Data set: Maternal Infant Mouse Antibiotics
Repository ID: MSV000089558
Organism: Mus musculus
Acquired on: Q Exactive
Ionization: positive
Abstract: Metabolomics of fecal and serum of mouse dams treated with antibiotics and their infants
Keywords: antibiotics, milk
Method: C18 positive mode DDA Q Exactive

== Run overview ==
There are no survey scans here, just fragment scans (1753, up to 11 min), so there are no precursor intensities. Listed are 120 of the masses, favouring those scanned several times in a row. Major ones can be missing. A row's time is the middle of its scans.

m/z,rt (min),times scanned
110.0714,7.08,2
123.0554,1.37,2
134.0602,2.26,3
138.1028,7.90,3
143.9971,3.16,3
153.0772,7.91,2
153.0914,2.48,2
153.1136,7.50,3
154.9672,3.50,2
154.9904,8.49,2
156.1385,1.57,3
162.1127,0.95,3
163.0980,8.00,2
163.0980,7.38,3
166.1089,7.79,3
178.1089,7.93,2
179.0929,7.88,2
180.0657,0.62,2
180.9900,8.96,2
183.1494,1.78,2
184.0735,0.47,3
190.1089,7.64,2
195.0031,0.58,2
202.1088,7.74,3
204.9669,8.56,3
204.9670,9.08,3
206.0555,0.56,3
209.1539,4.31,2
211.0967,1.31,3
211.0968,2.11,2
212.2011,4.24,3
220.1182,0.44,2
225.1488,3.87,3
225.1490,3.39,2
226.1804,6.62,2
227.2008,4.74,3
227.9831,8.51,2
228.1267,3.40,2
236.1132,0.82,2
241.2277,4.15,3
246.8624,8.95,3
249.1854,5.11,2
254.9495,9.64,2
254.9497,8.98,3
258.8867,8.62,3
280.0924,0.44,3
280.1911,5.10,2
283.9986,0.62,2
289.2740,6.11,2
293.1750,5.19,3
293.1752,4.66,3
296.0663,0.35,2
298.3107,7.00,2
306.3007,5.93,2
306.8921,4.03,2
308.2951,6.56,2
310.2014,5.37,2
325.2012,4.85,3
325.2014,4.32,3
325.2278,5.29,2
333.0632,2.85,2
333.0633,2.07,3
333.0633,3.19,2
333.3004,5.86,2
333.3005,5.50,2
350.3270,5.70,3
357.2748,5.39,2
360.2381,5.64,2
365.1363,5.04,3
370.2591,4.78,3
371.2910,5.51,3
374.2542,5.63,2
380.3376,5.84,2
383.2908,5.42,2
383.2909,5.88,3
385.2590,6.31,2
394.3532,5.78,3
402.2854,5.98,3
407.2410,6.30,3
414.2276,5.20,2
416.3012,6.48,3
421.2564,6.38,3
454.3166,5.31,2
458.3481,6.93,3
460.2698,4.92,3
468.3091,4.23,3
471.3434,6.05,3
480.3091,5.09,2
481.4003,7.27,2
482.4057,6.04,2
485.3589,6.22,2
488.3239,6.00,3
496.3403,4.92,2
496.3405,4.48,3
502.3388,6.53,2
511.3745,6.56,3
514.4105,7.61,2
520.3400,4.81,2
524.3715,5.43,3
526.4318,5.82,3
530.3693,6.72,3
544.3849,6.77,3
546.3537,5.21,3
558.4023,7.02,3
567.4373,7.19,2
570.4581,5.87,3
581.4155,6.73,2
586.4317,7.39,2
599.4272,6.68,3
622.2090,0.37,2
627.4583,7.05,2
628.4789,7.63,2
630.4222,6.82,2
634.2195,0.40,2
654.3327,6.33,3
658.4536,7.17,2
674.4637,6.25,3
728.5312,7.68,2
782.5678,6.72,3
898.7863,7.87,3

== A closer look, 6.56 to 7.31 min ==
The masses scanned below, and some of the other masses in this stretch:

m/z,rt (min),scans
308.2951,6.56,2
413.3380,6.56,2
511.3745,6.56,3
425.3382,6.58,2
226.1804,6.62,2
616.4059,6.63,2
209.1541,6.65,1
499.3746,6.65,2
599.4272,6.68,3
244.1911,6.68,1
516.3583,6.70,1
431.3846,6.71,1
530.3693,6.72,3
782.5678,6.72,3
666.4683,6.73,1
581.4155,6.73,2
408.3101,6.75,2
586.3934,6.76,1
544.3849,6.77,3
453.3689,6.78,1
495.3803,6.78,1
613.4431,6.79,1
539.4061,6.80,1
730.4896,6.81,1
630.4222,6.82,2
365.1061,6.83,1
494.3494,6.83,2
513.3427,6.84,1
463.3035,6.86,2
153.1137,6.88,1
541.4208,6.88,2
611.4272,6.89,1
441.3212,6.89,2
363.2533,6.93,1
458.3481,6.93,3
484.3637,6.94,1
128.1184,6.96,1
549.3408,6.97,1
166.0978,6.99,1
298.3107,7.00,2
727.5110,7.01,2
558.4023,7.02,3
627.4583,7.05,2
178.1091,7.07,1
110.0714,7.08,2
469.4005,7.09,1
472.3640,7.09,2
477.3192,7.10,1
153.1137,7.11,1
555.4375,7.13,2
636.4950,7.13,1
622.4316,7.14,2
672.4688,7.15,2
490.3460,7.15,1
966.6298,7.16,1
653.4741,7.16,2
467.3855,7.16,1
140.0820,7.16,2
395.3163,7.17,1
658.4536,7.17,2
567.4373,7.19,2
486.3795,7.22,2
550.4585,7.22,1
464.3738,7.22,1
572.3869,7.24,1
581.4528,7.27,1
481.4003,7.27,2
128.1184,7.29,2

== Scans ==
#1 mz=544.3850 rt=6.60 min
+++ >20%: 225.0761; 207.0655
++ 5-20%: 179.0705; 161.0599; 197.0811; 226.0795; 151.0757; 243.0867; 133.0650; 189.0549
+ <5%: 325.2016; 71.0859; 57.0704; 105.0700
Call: Likely formula C29H50O8 ([M+NH4]+, ion C29H54NO8+). This scan alone may not settle the call.

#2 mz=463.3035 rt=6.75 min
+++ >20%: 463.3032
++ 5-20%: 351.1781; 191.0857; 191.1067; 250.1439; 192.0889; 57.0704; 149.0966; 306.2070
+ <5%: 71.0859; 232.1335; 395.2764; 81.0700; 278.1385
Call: Best ion formula, uncertain: C25H44NaO6+.

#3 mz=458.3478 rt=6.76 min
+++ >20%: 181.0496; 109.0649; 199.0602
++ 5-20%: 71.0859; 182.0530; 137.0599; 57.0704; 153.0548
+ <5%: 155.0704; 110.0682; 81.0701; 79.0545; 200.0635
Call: Composition C25H48NO6+; not identified further. This scan alone may not settle the call.

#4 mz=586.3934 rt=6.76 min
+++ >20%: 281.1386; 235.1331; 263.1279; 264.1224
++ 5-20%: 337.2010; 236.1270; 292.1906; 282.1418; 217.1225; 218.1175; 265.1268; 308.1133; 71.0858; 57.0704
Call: Best ion formula, uncertain: C29H57NNaO9+. Another ion of the same compound would help confirm this.

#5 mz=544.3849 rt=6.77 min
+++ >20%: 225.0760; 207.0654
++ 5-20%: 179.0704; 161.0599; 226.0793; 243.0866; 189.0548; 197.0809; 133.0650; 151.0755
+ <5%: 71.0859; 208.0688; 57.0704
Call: Likely formula C29H50O8 ([M+NH4]+, ion C29H54NO8+). This scan alone may not settle the call.

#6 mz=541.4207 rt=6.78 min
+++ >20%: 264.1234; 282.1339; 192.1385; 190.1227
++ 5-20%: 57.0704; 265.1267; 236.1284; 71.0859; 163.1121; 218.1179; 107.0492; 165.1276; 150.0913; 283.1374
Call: Small ions: 165.1276 C11H17O+, 163.1121 C11H15O+, 150.0913 C9H12NO+, 107.0492 C7H7O+, 71.0859 C5H11+. Ranked ion formulas (unconfirmed): C30H57N2O6+ 0.14.

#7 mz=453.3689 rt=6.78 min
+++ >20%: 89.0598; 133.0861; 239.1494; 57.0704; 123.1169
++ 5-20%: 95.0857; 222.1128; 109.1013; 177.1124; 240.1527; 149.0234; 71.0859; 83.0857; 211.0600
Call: Small ions: 133.0861 C6H13O3+, 123.1169 C9H15+, 95.0857 C7H11+, 89.0598 C4H9O2+, 57.0704 C4H9+. Commonly read as 133.0861 (polyethylene glycol unit), 89.0598 (polyethylene glycol unit), though other structures fit.

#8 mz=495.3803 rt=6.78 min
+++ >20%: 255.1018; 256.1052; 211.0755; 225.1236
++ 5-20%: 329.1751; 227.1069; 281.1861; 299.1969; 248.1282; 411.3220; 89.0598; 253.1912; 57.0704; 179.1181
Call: Small ions: 89.0598 C4H9O2+, 57.0704 C4H9+.

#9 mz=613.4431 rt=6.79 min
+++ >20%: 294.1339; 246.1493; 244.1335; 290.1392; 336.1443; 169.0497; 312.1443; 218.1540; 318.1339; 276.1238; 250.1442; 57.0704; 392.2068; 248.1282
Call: Small ions: 169.0497 C8H9O4+, 57.0704 C4H9+. Ranked ion formulas (unconfirmed): C33H61N2O8+ 0.68.

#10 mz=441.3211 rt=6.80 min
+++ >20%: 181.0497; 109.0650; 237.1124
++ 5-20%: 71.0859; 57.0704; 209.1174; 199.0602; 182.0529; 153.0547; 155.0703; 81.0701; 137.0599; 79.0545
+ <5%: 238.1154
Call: Fragments: 237.1124 C13H17O4+, 181.0497 C9H9O4+, 109.0650 C7H9O+, 71.0859 C5H11+. Best ion formula, uncertain: C25H45O6+.
Structure candidates for C25H44O6 [M+H]+, most likely first:
  9% 3,4-bis(2-ethylhexoxycarbonyl)cyclohexane-1-carboxylic acid, CCCCC(CC)COC(=O)C1CCC(C(=O)O)CC1C(=O)OCC(CC)CCCC
  5% 3,5-bis(2-ethylhexoxycarbonyl)cyclohexane-1-carboxylic acid, CCCCC(CC)COC(=O)C1CC(C(=O)O)CC(C(=O)OCC(CC)CCCC)C1
  5% 2,5-bis(2-ethylhexoxycarbonyl)cyclohexane-1-carboxylic acid, CCCCC(CC)COC(=O)C1CCC(C(=O)OCC(CC)CCCC)C(C(=O)O)C1
  4% CC(C)CCCCCOC(=O)C1CCC(C(=O)O)CC1C(=O)OCCCCCC(C)C
  3% 3,4-bis(octoxycarbonyl)cyclohexane-1-carboxylic acid, CCCCCCCCOC(=O)C1CCC(C(=O)O)CC1C(=O)OCCCCCCCC
  74% other

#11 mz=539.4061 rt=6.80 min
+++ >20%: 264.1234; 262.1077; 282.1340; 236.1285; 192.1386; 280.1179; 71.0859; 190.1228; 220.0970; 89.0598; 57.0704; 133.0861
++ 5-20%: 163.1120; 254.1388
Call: Small ions: 163.1120 C11H15O+, 133.0861 C6H13O3+, 89.0598 C4H9O2+, 71.0859 C5H11+. Commonly read as 133.0861 (polyethylene glycol unit), 89.0598 (polyethylene glycol unit), though other structures fit. Ranked ion formulas (unconfirmed): C30H55N2O6+ 0.79.

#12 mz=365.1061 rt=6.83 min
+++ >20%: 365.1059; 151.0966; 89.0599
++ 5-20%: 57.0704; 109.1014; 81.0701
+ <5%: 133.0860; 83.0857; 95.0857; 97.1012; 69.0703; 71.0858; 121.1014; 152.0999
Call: Small ions: 151.0966 C6H15O4+, 109.1014 C8H13+, 89.0599 C4H9O2+, 81.0701 C6H9+, 57.0704 C4H9+. Commonly read as 89.0599 (polyethylene glycol unit), though other structures fit. Ranked ion formulas (unconfirmed): C17H19FN2O4P+ 0.39; C12H22NaO11+ 0.22; C18H21O6S+ 0.15.

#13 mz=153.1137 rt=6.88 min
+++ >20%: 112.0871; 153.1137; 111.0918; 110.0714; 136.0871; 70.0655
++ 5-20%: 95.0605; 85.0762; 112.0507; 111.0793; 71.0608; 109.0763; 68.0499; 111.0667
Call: Composition C7H13N4+; not identified further.

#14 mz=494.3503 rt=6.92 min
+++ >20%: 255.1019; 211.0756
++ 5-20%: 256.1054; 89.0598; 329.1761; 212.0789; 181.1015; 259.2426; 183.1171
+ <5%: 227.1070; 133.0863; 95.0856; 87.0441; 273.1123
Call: Likely formula C28H44O6 ([M+NH4]+, ion C28H48NO6+). Class: Fatty Acyls.

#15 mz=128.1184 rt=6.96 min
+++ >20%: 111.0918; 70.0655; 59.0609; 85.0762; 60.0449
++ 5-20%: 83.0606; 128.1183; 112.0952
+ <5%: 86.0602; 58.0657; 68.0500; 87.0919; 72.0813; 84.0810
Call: Fragments: 111.0918 C6H11N2+, 85.0762 C4H9N2+, 83.0606 C4H7N2+, 70.0655 C4H8N+, 59.0609 C2H7N2+. Composition C6H14N3+; not identified further.
Structure candidates for C6H13N3 [M+H]+, most likely first:
  10% 2-(2-methyl-4,5-dihydroimidazol-1-yl)ethanamine, CC1=NCCN1CCN
  90% other

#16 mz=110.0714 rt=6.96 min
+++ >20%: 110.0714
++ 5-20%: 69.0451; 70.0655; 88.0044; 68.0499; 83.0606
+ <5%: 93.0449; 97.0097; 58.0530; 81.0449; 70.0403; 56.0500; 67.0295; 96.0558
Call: Composition C5H8N3+; not identified further.

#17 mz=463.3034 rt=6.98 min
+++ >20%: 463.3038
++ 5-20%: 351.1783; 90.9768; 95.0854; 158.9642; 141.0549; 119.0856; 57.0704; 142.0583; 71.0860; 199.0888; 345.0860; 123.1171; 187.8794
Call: Composition C25H44NaO6+; not identified further. Another ion of the same compound would help confirm this.

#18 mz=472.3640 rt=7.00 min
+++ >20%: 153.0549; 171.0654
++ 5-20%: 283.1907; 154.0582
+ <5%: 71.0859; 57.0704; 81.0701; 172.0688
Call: Peaks explained: 283.1907 C16H27O4+, 171.0654 C8H11O4+, 153.0549 C8H9O3+. Likely formula C26H46O6 ([M+NH4]+, ion C26H50NO6+).

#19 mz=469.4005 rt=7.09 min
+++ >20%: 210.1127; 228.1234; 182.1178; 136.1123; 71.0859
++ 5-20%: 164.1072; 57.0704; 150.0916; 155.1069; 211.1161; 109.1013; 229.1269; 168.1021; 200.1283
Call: Best ion formula, uncertain: C27H53N2O4+. Another ion of the same compound would help confirm this.

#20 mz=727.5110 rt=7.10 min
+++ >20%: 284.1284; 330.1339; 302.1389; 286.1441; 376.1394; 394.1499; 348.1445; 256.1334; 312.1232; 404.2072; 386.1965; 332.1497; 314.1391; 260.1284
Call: Best ion formula, uncertain: C39H71N2O10+. Another ion of the same compound would help confirm this.

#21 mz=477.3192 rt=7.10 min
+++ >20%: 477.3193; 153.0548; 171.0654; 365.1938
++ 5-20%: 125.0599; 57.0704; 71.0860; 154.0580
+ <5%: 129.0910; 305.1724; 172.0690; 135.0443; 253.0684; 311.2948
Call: Appears at about the same time as scan 18, and together they fit one molecule, C26H46O6, as [M+NH4]+ there and [M+Na]+ here. The ion is then C26H46NaO6+.
Structure candidates for C26H46O6 [M+Na]+, most likely first:
  6% CCCCC(CC)COC(=O)C1CCC(OC(C)=O)CC1C(=O)OCC(CC)CCCC (in silico)
  4% CCCCC(CC)COC(=O)C1CC(OC(C)=O)CC(C(=O)OCC(CC)CCCC)C1 (in silico)
  90% other

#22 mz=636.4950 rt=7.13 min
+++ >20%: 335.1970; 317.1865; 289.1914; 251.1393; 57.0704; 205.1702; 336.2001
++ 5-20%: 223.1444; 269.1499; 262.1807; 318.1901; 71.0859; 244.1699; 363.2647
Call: Small ions: 71.0859 C5H11+. Ranked ion formulas (unconfirmed): C36H66N3O6+ 0.25.

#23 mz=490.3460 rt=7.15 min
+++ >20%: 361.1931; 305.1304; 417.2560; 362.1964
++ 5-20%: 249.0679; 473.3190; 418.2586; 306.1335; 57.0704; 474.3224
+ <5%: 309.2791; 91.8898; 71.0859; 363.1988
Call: Mass differences fit NH3 to 473.3190. Best ion formula, uncertain: C29H49NO3P+. This scan alone may not settle the call.
Structure candidates for C29H45O3P [M+NH4]+, most likely first:
  22% bis(2,4-ditert-butylphenyl) methyl phosphite, COP(Oc1ccc(C(C)(C)C)cc1C(C)(C)C)Oc1ccc(C(C)(C)C)cc1C(C)(C)C
  6% CC(C)(C)c1ccc(OP(C)(=O)Oc2ccc(C(C)(C)C)cc2C(C)(C)C)c(C(C)(C)C)c1
  72% other

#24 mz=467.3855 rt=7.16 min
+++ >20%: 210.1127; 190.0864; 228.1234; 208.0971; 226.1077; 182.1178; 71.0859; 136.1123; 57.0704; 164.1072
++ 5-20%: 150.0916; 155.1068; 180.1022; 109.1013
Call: Best ion formula, uncertain: C27H51N2O4+. Another ion of the same compound would help confirm this.

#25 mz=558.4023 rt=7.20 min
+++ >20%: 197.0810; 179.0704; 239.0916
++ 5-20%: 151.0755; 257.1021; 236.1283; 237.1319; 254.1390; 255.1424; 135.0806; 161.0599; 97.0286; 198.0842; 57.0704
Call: Peaks explained: 197.0810 C10H13O4+, 179.0704 C10H11O3+. Likely formula C30H52O8 ([M+NH4]+, ion C30H56NO8+).

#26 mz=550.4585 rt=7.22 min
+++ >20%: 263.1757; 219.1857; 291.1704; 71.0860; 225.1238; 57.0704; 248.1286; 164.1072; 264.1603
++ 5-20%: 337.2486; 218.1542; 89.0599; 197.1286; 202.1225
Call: Small ions: 164.1072 C10H14NO+, 89.0599 C4H9O2+, 71.0860 C5H11+, 57.0704 C4H9+. Commonly read as 89.0599 (polyethylene glycol unit), though other structures fit. Ranked ion formulas (unconfirmed): C32H60N3O4+ 0.40.

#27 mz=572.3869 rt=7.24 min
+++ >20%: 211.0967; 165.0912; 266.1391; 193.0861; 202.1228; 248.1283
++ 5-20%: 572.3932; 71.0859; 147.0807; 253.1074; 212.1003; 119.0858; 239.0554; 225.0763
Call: Small ions: 165.0912 C10H13O2+, 119.0858 C9H11+, 71.0859 C5H11+.

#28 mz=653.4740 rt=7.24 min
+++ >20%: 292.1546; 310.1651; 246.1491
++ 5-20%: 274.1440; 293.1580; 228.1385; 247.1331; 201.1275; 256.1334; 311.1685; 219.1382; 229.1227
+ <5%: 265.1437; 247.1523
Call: Best ion formula, uncertain: C36H65N2O8+.

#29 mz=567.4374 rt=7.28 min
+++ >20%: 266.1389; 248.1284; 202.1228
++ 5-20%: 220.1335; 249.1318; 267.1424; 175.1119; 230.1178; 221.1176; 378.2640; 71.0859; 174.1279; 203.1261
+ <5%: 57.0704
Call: Best ion formula, uncertain: C32H59N2O6+.

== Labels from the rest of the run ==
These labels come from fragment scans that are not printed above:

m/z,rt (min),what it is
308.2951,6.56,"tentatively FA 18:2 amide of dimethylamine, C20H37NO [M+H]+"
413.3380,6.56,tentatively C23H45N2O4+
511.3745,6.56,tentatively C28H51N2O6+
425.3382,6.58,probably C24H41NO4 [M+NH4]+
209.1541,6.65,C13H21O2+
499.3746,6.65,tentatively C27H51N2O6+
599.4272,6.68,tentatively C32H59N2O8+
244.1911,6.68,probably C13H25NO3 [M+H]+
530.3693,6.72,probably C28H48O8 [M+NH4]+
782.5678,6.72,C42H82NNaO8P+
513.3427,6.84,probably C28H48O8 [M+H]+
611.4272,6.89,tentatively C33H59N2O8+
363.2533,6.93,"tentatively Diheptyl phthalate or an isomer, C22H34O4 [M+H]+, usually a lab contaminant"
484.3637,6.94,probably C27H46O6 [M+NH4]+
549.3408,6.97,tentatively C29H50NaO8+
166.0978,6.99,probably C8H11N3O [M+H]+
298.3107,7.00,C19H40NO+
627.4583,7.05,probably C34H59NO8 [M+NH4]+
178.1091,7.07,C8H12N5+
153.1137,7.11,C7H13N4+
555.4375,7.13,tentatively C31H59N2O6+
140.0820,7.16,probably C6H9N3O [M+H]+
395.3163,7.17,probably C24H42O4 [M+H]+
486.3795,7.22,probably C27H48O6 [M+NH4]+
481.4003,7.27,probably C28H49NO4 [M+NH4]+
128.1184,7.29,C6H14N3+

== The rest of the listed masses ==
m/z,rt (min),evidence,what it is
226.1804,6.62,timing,probably [M+H-H2O]+ of the molecule that gives 244.1911 (C13H25NO3)
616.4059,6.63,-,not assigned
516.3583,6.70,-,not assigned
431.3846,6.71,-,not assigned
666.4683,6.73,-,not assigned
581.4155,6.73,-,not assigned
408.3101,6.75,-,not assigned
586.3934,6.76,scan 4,tentatively C29H57NNaO9+
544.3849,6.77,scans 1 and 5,probably C29H50O8 [M+NH4]+
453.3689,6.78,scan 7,not assigned
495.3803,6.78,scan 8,not assigned
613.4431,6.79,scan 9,not assigned
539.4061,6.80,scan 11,not assigned
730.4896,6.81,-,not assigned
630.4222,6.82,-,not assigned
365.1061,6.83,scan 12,not assigned
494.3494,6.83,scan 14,probably C28H44O6 [M+NH4]+
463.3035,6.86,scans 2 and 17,tentatively C25H44NaO6+
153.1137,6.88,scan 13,C7H13N4+
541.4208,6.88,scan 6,not assigned
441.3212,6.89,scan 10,tentatively C25H45O6+
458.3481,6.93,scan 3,probably C25H48NO6+
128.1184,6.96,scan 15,C6H14N3+
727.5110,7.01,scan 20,tentatively C39H71N2O10+
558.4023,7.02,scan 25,probably C30H52O8 [M+NH4]+
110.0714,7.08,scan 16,C5H8N3+
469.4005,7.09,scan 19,tentatively C27H53N2O4+
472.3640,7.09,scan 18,probably C26H46O6 [M+NH4]+
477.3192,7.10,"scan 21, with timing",probably [M+Na]+ of the molecule that gives 472.3640 (C26H46O6)
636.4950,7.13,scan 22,not assigned
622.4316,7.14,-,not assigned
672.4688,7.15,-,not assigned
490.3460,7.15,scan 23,tentatively C29H49NO3P+
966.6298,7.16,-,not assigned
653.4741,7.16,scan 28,tentatively C36H65N2O8+
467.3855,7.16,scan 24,tentatively C27H51N2O4+
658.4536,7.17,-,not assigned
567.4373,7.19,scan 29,tentatively C32H59N2O6+
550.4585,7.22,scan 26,not assigned
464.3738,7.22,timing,probably [M+H]+ of the molecule that gives 481.4003 (C28H49NO4)
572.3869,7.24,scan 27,not assigned
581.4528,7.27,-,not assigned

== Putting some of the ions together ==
- At 6.68 min, 2 masses probably come from one molecule, C13H25NO3: 244.1911 [M+H]+ and 226.1804 [M+H-H2O]+.
- At 7.09 min, 2 masses probably come from one molecule, C26H46O6: 472.3640 [M+NH4]+ and 477.3192 [M+Na]+.
- At 7.27 min, 2 masses probably come from one molecule, C28H49NO4: 481.4003 [M+NH4]+ and 464.3738 [M+H]+.